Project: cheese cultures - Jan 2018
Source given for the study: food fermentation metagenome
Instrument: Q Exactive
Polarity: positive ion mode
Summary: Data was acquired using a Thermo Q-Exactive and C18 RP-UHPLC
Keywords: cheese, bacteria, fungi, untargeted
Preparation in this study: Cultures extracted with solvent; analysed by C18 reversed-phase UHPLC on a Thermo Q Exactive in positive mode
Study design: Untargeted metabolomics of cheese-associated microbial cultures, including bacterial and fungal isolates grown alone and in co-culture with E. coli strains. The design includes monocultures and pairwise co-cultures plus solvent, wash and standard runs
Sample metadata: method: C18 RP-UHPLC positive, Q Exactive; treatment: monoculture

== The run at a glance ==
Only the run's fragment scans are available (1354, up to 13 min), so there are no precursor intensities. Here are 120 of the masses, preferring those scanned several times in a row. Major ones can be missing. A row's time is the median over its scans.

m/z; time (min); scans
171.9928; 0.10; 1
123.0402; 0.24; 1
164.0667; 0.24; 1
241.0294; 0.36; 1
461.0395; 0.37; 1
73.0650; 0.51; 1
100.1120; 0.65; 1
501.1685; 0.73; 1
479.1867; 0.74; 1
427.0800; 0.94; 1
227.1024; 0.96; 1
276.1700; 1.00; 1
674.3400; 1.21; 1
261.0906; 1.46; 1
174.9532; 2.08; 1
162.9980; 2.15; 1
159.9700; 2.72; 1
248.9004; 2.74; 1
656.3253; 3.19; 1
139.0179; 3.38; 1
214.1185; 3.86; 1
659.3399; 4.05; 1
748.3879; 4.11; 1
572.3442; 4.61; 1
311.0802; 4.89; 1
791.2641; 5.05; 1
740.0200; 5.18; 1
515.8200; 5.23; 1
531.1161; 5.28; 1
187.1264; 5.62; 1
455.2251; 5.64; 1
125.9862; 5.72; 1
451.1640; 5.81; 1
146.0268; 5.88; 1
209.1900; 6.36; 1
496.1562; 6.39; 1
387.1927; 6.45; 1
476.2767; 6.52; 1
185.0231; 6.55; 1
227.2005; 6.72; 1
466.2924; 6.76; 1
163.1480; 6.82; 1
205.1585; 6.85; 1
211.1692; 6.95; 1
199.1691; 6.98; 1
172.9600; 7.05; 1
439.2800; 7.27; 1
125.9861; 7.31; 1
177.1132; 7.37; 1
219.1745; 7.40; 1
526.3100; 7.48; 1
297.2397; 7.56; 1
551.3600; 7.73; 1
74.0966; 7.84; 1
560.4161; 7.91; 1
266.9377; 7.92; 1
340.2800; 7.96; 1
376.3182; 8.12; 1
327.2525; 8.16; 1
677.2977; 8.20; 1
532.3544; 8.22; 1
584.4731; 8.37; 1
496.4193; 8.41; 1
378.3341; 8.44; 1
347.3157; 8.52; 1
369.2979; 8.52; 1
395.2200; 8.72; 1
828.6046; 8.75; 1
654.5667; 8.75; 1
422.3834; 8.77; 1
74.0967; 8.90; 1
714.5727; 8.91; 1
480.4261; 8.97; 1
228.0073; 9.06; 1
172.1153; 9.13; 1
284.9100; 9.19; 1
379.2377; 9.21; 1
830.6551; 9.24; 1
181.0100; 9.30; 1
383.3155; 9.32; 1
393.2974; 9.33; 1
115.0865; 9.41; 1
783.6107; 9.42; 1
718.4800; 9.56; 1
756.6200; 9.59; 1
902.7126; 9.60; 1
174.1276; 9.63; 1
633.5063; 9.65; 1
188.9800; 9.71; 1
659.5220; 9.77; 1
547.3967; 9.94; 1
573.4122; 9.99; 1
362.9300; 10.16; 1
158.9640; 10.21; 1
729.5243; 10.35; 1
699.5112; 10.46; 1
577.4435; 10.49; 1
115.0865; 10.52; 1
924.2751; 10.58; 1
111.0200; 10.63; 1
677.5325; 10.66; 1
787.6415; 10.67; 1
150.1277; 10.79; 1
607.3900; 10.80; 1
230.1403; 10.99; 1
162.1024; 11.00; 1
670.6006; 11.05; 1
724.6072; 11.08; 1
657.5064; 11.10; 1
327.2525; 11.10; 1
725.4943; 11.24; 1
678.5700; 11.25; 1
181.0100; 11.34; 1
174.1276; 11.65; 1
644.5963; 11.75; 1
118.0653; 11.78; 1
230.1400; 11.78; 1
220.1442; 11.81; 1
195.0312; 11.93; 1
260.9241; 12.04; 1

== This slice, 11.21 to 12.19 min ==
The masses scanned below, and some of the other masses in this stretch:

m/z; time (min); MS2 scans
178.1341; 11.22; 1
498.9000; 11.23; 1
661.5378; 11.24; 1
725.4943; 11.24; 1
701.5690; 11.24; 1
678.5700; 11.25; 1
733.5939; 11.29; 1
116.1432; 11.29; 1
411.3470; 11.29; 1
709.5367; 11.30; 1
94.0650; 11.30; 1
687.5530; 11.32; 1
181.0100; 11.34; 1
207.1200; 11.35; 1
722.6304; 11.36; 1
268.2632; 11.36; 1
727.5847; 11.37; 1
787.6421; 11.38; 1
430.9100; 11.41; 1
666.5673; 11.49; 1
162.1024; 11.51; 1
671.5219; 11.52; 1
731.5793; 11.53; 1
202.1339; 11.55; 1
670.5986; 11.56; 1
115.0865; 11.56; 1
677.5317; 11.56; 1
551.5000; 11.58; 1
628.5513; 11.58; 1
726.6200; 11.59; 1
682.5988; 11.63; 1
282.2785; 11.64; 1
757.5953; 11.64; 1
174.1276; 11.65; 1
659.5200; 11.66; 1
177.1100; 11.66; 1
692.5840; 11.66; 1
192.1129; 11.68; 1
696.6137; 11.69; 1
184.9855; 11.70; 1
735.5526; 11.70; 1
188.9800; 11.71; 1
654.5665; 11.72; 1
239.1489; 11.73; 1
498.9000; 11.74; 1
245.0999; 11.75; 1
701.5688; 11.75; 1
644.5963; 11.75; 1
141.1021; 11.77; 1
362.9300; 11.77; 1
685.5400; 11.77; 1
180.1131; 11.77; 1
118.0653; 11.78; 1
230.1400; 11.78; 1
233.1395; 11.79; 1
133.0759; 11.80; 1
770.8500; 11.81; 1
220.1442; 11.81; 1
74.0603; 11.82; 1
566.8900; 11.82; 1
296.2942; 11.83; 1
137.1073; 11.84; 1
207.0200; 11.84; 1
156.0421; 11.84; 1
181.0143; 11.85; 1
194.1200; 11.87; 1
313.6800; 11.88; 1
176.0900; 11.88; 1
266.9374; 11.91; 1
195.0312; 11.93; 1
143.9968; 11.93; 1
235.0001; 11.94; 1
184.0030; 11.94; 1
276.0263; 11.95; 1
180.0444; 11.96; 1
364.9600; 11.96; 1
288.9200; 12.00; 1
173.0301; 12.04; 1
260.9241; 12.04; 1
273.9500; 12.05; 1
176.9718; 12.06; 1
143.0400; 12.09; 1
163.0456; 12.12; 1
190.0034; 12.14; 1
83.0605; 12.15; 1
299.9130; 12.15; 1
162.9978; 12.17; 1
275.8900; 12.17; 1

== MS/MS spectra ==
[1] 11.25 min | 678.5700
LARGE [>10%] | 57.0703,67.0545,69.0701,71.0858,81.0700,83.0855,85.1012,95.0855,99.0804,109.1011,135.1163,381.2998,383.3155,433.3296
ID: Lipid: TG 38:3 (C41H72O6, [M+NH4]+).
Fragment ions: 57.0703 C4H9+; 67.0545 C5H7+; 69.0701 C5H9+; 71.0858 C5H11+; 81.0700 C6H9+; 83.0855 C6H11+; 85.1012 C6H13+; 95.0855 C7H11+; 99.0804 C6H11O+; 109.1011 C8H13+; 135.1163 C10H15+; 381.2998 C23H41O4+; 383.3155 C23H43O4+; 433.3296 C27H45O4+

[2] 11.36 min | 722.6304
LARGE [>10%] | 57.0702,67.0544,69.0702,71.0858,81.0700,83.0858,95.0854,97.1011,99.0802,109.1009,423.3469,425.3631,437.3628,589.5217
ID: Ion formula C44H84NO6+; adduct and structure open. Class: Glycerolipids.
Fragment ions: 57.0702 C4H9+; 67.0544 C5H7+; 69.0702 C5H9+; 71.0858 C5H11+; 81.0700 C6H9+; 83.0858 C6H11+; 95.0854 C7H11+; 97.1011 C7H13+; 99.0802 C6H11O+; 109.1009 C8H13+; 423.3469 C26H47O4+; 425.3631 C26H49O4+; 437.3628 C27H49O4+; 589.5217 C41H67NO+•

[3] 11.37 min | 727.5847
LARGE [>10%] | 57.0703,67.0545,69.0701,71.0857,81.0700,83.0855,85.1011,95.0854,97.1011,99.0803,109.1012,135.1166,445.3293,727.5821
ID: Ion formula probably C44H80NaO6+.
Fragment ions: 57.0703 C4H9+; 67.0545 C5H7+; 69.0701 C5H9+; 71.0857 C5H11+; 81.0700 C6H9+; 83.0855 C6H11+; 85.1011 C6H13+; 95.0854 C7H11+; 97.1011 C7H13+; 99.0803 C6H11O+; 109.1012 C8H13+; 135.1166 C10H15+; 727.5821 C44H80NaO6+ precursor

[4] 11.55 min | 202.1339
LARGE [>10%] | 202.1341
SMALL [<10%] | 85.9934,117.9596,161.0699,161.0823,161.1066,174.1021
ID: Ion formula probably C12H16N3+.

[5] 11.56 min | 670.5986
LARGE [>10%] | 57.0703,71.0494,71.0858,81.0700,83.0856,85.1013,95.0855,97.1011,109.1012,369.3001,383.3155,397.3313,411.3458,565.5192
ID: Likely formula C40H76O6 ([M+NH4]+, ion C40H80NO6+). Class: Glycerolipids.
Fragment ions: 57.0703 C4H9+; 71.0494 C4H7O+; 71.0858 C5H11+; 81.0700 C6H9+; 83.0856 C6H11+; 85.1013 C6H13+; 95.0855 C7H11+; 97.1011 C7H13+; 109.1012 C8H13+; 369.3001 C22H41O4+; 383.3155 C23H43O4+; 397.3313 C24H45O4+; 411.3458 C25H47O4+; 565.5192 C36H69O4+ (C4H11NO2 lost)

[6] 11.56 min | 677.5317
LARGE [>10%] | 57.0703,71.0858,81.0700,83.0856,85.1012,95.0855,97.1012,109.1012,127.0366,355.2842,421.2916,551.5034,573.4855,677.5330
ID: Ion formula probably C39H74NaO7+.
Fragment ions: 57.0703 C4H9+; 71.0858 C5H11+; 81.0700 C6H9+; 83.0856 C6H11+; 85.1012 C6H13+; 95.0855 C7H11+; 97.1012 C7H13+; 109.1012 C8H13+; 127.0366 C4H8NaO3+; 355.2842 C21H39O4+; 421.2916 C23H42NaO5+; 551.5034 C35H67O4+ (C4H7NaO3 lost); 677.5330 C39H74NaO7+ precursor

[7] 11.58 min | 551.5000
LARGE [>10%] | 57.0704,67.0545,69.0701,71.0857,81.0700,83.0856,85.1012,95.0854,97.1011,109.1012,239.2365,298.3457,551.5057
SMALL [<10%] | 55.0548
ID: Ion formula probably C35H67O4+.
Fragment ions: 55.0548 C4H7+; 57.0704 C4H9+; 67.0545 C5H7+; 69.0701 C5H9+; 71.0857 C5H11+; 81.0700 C6H9+; 83.0856 C6H11+; 85.1012 C6H13+; 95.0854 C7H11+; 97.1011 C7H13+; 109.1012 C8H13+; 239.2365 C16H31O+; 551.5057 C35H67O4+ precursor

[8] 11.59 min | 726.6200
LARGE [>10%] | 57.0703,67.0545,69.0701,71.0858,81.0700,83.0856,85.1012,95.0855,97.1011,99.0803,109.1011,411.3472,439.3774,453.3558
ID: Ion formula probably C43H84NO7+.
Fragment ions: 57.0703 C4H9+; 67.0545 C5H7+; 69.0701 C5H9+; 71.0858 C5H11+; 81.0700 C6H9+; 83.0856 C6H11+; 85.1012 C6H13+; 95.0855 C7H11+; 97.1011 C7H13+; 99.0803 C6H11O+; 109.1011 C8H13+; 411.3472 C25H47O4+; 439.3774 C27H51O4+; 453.3558 C27H49O5+

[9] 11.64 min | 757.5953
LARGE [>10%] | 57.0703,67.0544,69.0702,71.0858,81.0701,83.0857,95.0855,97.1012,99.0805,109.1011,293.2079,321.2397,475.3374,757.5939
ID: Small ions: 109.1011 C8H13+, 99.0805 C6H11O+, 97.1012 C7H13+, 95.0855 C7H11+, 83.0857 C6H11+, 81.0701 C6H9+, 71.0858 C5H11+, 69.0702 C5H9+, 67.0544 C5H7+, 57.0703 C4H9+. Ranked ion formulas (unconfirmed): C45H82NaO7+ 0.22; C42H81N2O9+ 0.12. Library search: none.

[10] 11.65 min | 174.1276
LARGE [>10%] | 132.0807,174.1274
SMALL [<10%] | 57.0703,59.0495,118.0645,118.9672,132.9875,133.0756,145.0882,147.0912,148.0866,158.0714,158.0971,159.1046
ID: [M+H]+ of C12H15N; best candidate, uncertain: 2,2,4-Trimethyl-1,2-dihydroquinoline, CC1=CC(C)(C)Nc2ccccc21.
Structure candidates for C12H15N [M+H]+, most likely first: 60% 2,2,4-Trimethyl-1,2-dihydroquinoline, CC1=CC(C)(C)Nc2ccccc21; 40% something else
Fragment ions: 57.0703 C4H9+ (C8H7N lost); 118.0645 C8H8N+ (C4H8 lost); 132.0807 C9H10N+ (C3H6 lost); 145.0882 C10H11N+•; 158.0971 C11H12N+ (CH4 lost); 159.1046 C11H13N+•; 174.1274 C12H16N+ precursor

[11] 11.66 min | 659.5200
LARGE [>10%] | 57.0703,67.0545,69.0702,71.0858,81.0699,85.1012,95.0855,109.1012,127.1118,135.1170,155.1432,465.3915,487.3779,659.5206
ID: Likely formula C39H72O6 ([M+Na]+, ion C39H72NaO6+). Class: Glycerolipids.
Fragment ions: 57.0703 C4H9+; 67.0545 C5H7+; 69.0702 C5H9+; 71.0858 C5H11+; 81.0699 C6H9+; 85.1012 C6H13+; 95.0855 C7H11+; 109.1012 C8H13+; 127.1118 C8H15O+; 135.1170 C10H15+; 155.1432 C10H19O+; 659.5206 C39H72NaO6+ precursor

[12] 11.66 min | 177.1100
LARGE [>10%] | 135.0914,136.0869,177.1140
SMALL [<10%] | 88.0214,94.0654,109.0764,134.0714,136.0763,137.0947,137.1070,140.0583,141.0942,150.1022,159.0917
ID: Small ions: 109.0764 C6H9N2+, 94.0654 C6H8N+. No formula scored well. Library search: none.

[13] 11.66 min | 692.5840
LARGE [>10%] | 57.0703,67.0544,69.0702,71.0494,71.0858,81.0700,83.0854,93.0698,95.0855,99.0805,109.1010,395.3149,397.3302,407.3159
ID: [M+NH4]+ of TG 39:3, C42H74O6 (rule-based lipid annotation).
Fragment ions: 57.0703 C4H9+; 67.0544 C5H7+; 69.0702 C5H9+; 71.0494 C4H7O+; 71.0858 C5H11+; 81.0700 C6H9+; 83.0854 C6H11+; 93.0698 C7H9+; 95.0855 C7H11+; 99.0805 C6H11O+; 109.1010 C8H13+; 395.3149 C24H43O4+; 397.3302 C24H45O4+; 407.3159 C25H43O4+

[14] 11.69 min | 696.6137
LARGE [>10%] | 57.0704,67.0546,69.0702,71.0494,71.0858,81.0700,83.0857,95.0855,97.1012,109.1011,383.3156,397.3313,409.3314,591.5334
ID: Ion formula probably C42H82NO6+.
Fragment ions: 57.0704 C4H9+; 67.0546 C5H7+; 69.0702 C5H9+; 71.0494 C4H7O+; 71.0858 C5H11+; 81.0700 C6H9+; 83.0857 C6H11+; 95.0855 C7H11+; 97.1012 C7H13+; 109.1011 C8H13+; 383.3156 C23H43O4+; 397.3313 C24H45O4+; 409.3314 C25H45O4+; 591.5334 C38H71O4+ (C4H11NO2 lost)

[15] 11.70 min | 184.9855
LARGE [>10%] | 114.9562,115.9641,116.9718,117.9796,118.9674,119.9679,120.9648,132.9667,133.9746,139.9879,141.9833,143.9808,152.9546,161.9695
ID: Reads as inorganic or metal-containing ion.

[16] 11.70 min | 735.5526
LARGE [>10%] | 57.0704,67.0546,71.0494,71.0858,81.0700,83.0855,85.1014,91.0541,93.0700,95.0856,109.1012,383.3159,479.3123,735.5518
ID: Ion formula probably C45H76NaO6+.
Fragment ions: 57.0704 C4H9+; 67.0546 C5H7+; 71.0494 C4H7O+; 71.0858 C5H11+; 81.0700 C6H9+; 83.0855 C6H11+; 85.1014 C6H13+; 91.0541 C7H7+; 93.0700 C7H9+; 95.0856 C7H11+; 109.1012 C8H13+; 383.3159 C23H43O4+; 479.3123 C29H44NaO4+; 735.5518 C45H76NaO6+ precursor

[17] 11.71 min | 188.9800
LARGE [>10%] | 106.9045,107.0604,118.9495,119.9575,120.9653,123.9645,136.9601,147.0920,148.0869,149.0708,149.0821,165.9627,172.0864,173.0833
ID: No formula scored well. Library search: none.

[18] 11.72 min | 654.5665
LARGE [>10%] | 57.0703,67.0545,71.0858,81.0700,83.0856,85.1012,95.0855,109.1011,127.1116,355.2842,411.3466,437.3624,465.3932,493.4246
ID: Appears at about the same time as scan 11, and the two masses fit one molecule, C39H72O6, as [M+Na]+ there and [M+NH4]+ here. triacylglycerol; TG 36:1; C39H72O6; [M+NH4]+.
Fragment ions: 57.0703 C4H9+; 67.0545 C5H7+; 71.0858 C5H11+; 81.0700 C6H9+; 83.0856 C6H11+; 85.1012 C6H13+; 95.0855 C7H11+; 109.1011 C8H13+; 127.1116 C8H15O+; 355.2842 C21H39O4+; 411.3466 C25H47O4+; 437.3624 C27H49O4+; 465.3932 C29H53O4+ (C10H23NO2 lost); 493.4246 C31H57O4+ (C8H19NO2 lost)

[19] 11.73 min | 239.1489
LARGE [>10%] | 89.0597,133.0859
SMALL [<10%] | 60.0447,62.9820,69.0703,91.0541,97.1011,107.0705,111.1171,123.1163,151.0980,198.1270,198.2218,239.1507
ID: [M+H]+ of C10H22O6; best candidate, uncertain: pentaethylene glycol, OCCOCCOCCOCCOCCO.
Structure candidates for C10H22O6 [M+H]+, most likely first: 61% pentaethylene glycol, OCCOCCOCCOCCOCCO; 39% something else
Fragment ions: 69.0703 C5H9+; 89.0597 C4H9O2+ (C6H14O4 lost); 91.0541 C7H7+; 111.1171 C8H15+; 133.0859 C6H13O3+ (C4H10O3 lost); 239.1507 C10H23O6+ precursor

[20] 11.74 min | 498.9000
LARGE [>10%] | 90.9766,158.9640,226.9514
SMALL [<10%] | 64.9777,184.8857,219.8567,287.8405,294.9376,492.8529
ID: Reads as salt cluster ion.

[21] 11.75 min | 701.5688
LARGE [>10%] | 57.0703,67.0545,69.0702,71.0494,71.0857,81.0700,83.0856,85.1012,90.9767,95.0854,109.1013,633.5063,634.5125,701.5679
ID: Ion formula probably C42H78NaO6+.
Fragment ions: 57.0703 C4H9+; 67.0545 C5H7+; 69.0702 C5H9+; 71.0494 C4H7O+; 71.0857 C5H11+; 81.0700 C6H9+; 83.0856 C6H11+; 85.1012 C6H13+; 95.0854 C7H11+; 109.1013 C8H13+; 633.5063 C37H70NaO6+ (C5H8 lost); 701.5679 C42H78NaO6+ precursor

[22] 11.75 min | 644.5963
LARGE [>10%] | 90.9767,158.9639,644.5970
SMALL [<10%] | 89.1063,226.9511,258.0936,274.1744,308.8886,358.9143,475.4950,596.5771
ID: Reads as inorganic or metal-containing ion.

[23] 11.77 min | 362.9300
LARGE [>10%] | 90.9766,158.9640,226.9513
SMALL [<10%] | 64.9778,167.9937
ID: Reads as salt cluster ion.

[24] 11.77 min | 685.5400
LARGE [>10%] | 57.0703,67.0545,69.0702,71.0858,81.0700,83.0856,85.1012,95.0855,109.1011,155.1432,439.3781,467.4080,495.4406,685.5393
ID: Likely formula C41H74O6 ([M+Na]+, ion C41H74NaO6+). Class: Glycerolipids.
Fragment ions: 57.0703 C4H9+; 67.0545 C5H7+; 69.0702 C5H9+; 71.0858 C5H11+; 81.0700 C6H9+; 83.0856 C6H11+; 85.1012 C6H13+; 95.0855 C7H11+; 109.1011 C8H13+; 155.1432 C10H19O+; 439.3781 C27H51O4+; 495.4406 C31H59O4+ (C10H15NaO2 lost); 685.5393 C41H74NaO6+ precursor

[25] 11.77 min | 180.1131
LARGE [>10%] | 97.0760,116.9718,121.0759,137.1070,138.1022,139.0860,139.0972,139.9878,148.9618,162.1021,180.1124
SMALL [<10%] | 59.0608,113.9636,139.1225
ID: Likely formula C9H13N3O ([M+H]+, ion C9H14N3O+).

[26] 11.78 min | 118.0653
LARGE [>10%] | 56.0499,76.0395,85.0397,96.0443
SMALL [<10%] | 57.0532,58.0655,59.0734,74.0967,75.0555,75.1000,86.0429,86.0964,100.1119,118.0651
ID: Ion formula probably C8H8N+.

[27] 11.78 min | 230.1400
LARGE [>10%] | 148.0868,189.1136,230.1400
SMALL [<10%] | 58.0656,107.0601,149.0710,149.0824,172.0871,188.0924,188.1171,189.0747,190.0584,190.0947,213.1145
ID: Ion formula probably C12H16N5+.
Fragment ions: 58.0656 C3H8N+ (C9H8N4 lost); 107.0601 C6H7N2+ (C6H9N3 lost); 148.0868 C8H10N3+ (C4H6N2 lost); 149.0824 C7H9N4+ (C5H7N lost); 172.0871 C10H10N3+ (C2H6N2 lost); 188.0924 C9H10N5+ (C3H6 lost); 189.1136 C10H13N4+ (C2H3N lost); 230.1400 C12H16N5+ precursor

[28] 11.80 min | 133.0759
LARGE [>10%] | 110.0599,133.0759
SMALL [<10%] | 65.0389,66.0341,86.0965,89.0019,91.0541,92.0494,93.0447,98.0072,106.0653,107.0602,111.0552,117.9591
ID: Ion formula C8H9N2+; adduct and structure open. This ion alone may not settle the call.

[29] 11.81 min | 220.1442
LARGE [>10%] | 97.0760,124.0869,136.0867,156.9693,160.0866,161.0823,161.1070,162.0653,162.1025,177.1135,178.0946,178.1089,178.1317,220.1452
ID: Likely formula C12H17N3O ([M+H]+, ion C12H18N3O+).
Fragment ions: 97.0760 C5H9N2+ (C7H9NO lost); 124.0869 C6H10N3+ (C6H8O lost); 136.0867 C7H10N3+ (C5H8O lost); 160.0866 C9H10N3+ (C3H8O lost); 161.1070 C10H13N2+ (C2H5NO lost); 162.0653 C8H8N3O+ (C4H10 lost); 162.1025 C9H12N3+ (C3H6O lost); 220.1452 C12H18N3O+ precursor

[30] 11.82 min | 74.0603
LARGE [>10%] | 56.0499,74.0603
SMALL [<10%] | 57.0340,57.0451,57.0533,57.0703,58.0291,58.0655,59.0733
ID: Ion formula probably C3H8NO+.
Structure candidates for C3H7NO [M+H]+, most likely first: 15% 2-aminoprop-2-en-1-ol, C=C(N)CO; 11% N-Methylacetamide, CNC(C)=O; 9% Propanamide, CCC(N)=O; 8% 3-aminoprop-2-en-1-ol, NC=CCO; 7% Aminoacetone, CC(=O)CN; 50% something else
Fragment ions: 56.0499 C3H6N+ (H2O lost); 57.0340 C3H5O+ (NH3 lost); 74.0603 C3H8NO+ precursor

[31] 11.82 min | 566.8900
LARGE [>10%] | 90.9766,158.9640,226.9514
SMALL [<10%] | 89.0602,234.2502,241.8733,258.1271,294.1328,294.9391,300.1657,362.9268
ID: Reads as salt cluster ion.

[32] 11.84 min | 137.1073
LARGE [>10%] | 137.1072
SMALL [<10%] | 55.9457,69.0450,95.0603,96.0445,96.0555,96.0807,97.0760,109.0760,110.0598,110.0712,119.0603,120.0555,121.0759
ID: Likely formula C8H12N2 ([M+H]+, ion C8H13N2+).
Fragment ions: 69.0450 C3H5N2+ (C5H8 lost); 95.0603 C5H7N2+ (C3H6 lost); 96.0807 C6H10N+ (C2H3N lost); 97.0760 C5H9N2+ (C3H4 lost); 109.0760 C6H9N2+ (C2H4 lost); 121.0759 C7H9N2+ (CH4 lost); 137.1072 C8H13N2+ precursor

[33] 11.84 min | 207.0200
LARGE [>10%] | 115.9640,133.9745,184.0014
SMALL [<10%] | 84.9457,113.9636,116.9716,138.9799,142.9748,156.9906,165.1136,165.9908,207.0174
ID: Reads as inorganic or metal-containing ion. A better scan would help confirm this.

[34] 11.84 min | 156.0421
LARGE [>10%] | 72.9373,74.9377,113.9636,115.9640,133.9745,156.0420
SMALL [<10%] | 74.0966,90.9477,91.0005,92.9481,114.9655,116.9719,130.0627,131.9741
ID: Reads as inorganic or metal-containing ion.

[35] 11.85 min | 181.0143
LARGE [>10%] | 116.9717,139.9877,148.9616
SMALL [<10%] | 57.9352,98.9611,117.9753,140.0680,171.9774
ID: Reads as inorganic or metal-containing ion.

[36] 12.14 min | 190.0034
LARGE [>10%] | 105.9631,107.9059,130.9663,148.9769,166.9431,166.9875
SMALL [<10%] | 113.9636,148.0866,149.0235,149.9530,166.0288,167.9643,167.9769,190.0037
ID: Reads as inorganic or metal-containing ion.

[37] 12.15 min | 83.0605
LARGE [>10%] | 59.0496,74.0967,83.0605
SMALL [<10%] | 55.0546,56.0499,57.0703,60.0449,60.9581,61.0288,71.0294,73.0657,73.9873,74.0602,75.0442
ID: Ion formula probably C4H7N2+.

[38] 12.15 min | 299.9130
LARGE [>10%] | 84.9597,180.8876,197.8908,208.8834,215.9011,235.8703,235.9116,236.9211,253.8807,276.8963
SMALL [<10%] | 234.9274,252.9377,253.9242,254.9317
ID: Reads as inorganic or metal-containing ion.

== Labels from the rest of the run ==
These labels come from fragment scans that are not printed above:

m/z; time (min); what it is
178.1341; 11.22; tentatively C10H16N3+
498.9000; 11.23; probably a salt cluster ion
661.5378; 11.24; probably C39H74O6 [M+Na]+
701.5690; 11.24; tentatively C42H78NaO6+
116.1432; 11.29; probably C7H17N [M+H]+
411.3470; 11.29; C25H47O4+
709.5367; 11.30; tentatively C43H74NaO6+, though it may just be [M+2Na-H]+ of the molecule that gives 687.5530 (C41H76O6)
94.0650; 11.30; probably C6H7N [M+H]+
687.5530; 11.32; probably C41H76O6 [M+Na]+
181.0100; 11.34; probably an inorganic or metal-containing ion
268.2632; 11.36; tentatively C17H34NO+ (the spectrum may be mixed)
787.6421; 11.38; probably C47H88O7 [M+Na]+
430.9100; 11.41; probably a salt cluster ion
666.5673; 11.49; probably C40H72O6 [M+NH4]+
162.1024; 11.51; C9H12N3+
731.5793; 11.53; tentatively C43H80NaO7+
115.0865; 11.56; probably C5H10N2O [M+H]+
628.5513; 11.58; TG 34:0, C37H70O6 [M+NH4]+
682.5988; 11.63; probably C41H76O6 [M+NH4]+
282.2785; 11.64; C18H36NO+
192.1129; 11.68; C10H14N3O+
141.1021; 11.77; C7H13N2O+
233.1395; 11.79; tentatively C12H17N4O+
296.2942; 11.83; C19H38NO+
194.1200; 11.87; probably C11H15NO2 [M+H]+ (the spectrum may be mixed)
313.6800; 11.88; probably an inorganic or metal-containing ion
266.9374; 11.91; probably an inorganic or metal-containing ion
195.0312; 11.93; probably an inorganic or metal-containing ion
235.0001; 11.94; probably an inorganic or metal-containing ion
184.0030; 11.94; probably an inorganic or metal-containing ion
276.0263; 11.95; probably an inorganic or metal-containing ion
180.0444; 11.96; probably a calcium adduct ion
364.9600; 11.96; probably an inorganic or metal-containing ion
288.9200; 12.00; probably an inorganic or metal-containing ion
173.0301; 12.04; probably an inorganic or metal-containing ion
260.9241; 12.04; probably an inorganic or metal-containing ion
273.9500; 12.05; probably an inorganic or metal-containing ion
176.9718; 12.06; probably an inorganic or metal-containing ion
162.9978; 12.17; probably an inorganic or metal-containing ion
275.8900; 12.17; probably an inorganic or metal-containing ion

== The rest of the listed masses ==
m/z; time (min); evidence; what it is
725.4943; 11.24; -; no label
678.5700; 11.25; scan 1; TG 38:3, C41H72O6 [M+NH4]+
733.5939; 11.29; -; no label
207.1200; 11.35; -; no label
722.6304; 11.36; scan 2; C44H84NO6+
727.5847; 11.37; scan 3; tentatively C44H80NaO6+
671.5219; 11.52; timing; probably [M+Na]+ of the molecule that gives 666.5673 (C40H72O6)
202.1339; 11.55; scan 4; tentatively C12H16N3+
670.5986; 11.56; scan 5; probably C40H76O6 [M+NH4]+
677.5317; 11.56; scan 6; tentatively C39H74NaO7+
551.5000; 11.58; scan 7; tentatively C35H67O4+
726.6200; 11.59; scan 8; tentatively C43H84NO7+
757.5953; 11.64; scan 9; no label
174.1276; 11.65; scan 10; tentatively 2,2,4-Trimethyl-1,2-dihydroquinoline, C12H15N [M+H]+, usually a lab contaminant
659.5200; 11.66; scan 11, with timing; probably [M+Na]+ of the molecule that gives 654.5665 (TG 36:1)
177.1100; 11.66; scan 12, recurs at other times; no label (perhaps background, or a peak's tail)
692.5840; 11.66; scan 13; TG 39:3, C42H74O6 [M+NH4]+
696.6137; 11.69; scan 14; tentatively C42H82NO6+
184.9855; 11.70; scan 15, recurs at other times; probably an inorganic or metal-containing ion (perhaps background, or a peak's tail)
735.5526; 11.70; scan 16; tentatively C45H76NaO6+
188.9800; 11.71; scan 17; no label
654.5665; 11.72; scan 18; TG 36:1, C39H72O6 [M+NH4]+
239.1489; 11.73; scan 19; tentatively pentaethylene glycol, C10H22O6 [M+H]+, usually a lab contaminant
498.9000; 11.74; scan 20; probably a salt cluster ion
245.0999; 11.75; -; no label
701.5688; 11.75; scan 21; tentatively C42H78NaO6+
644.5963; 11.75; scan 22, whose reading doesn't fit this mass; no label
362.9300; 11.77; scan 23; probably a salt cluster ion
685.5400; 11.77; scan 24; probably C41H74O6 [M+Na]+
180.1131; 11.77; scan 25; probably C9H13N3O [M+H]+
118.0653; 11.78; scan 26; tentatively C8H8N+
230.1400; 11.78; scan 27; tentatively C12H16N5+
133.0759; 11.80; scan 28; probably C8H9N2+
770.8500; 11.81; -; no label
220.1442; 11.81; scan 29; probably C12H17N3O [M+H]+
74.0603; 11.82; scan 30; tentatively C3H8NO+
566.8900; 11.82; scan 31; probably a salt cluster ion
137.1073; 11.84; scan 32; probably C8H12N2 [M+H]+
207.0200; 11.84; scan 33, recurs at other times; probably an inorganic or metal-containing ion (perhaps background, or a peak's tail)
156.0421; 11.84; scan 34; probably an inorganic or metal-containing ion
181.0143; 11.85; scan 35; probably an inorganic or metal-containing ion
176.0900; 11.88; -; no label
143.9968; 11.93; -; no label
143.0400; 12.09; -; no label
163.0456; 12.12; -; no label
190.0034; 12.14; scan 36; probably an inorganic or metal-containing ion
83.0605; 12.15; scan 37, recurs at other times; tentatively C4H7N2+ (perhaps background, or a peak's tail)
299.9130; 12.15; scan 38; probably an inorganic or metal-containing ion

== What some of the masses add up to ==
- At 11.49 min, 2 masses probably come from one molecule, C40H72O6: 666.5673 [M+NH4]+ and 671.5219 [M+Na]+.
- At 11.72 min, 2 masses probably come from one molecule, TG 36:1 (C39H72O6): 654.5665 [M+NH4]+ and 659.5200 [M+Na]+.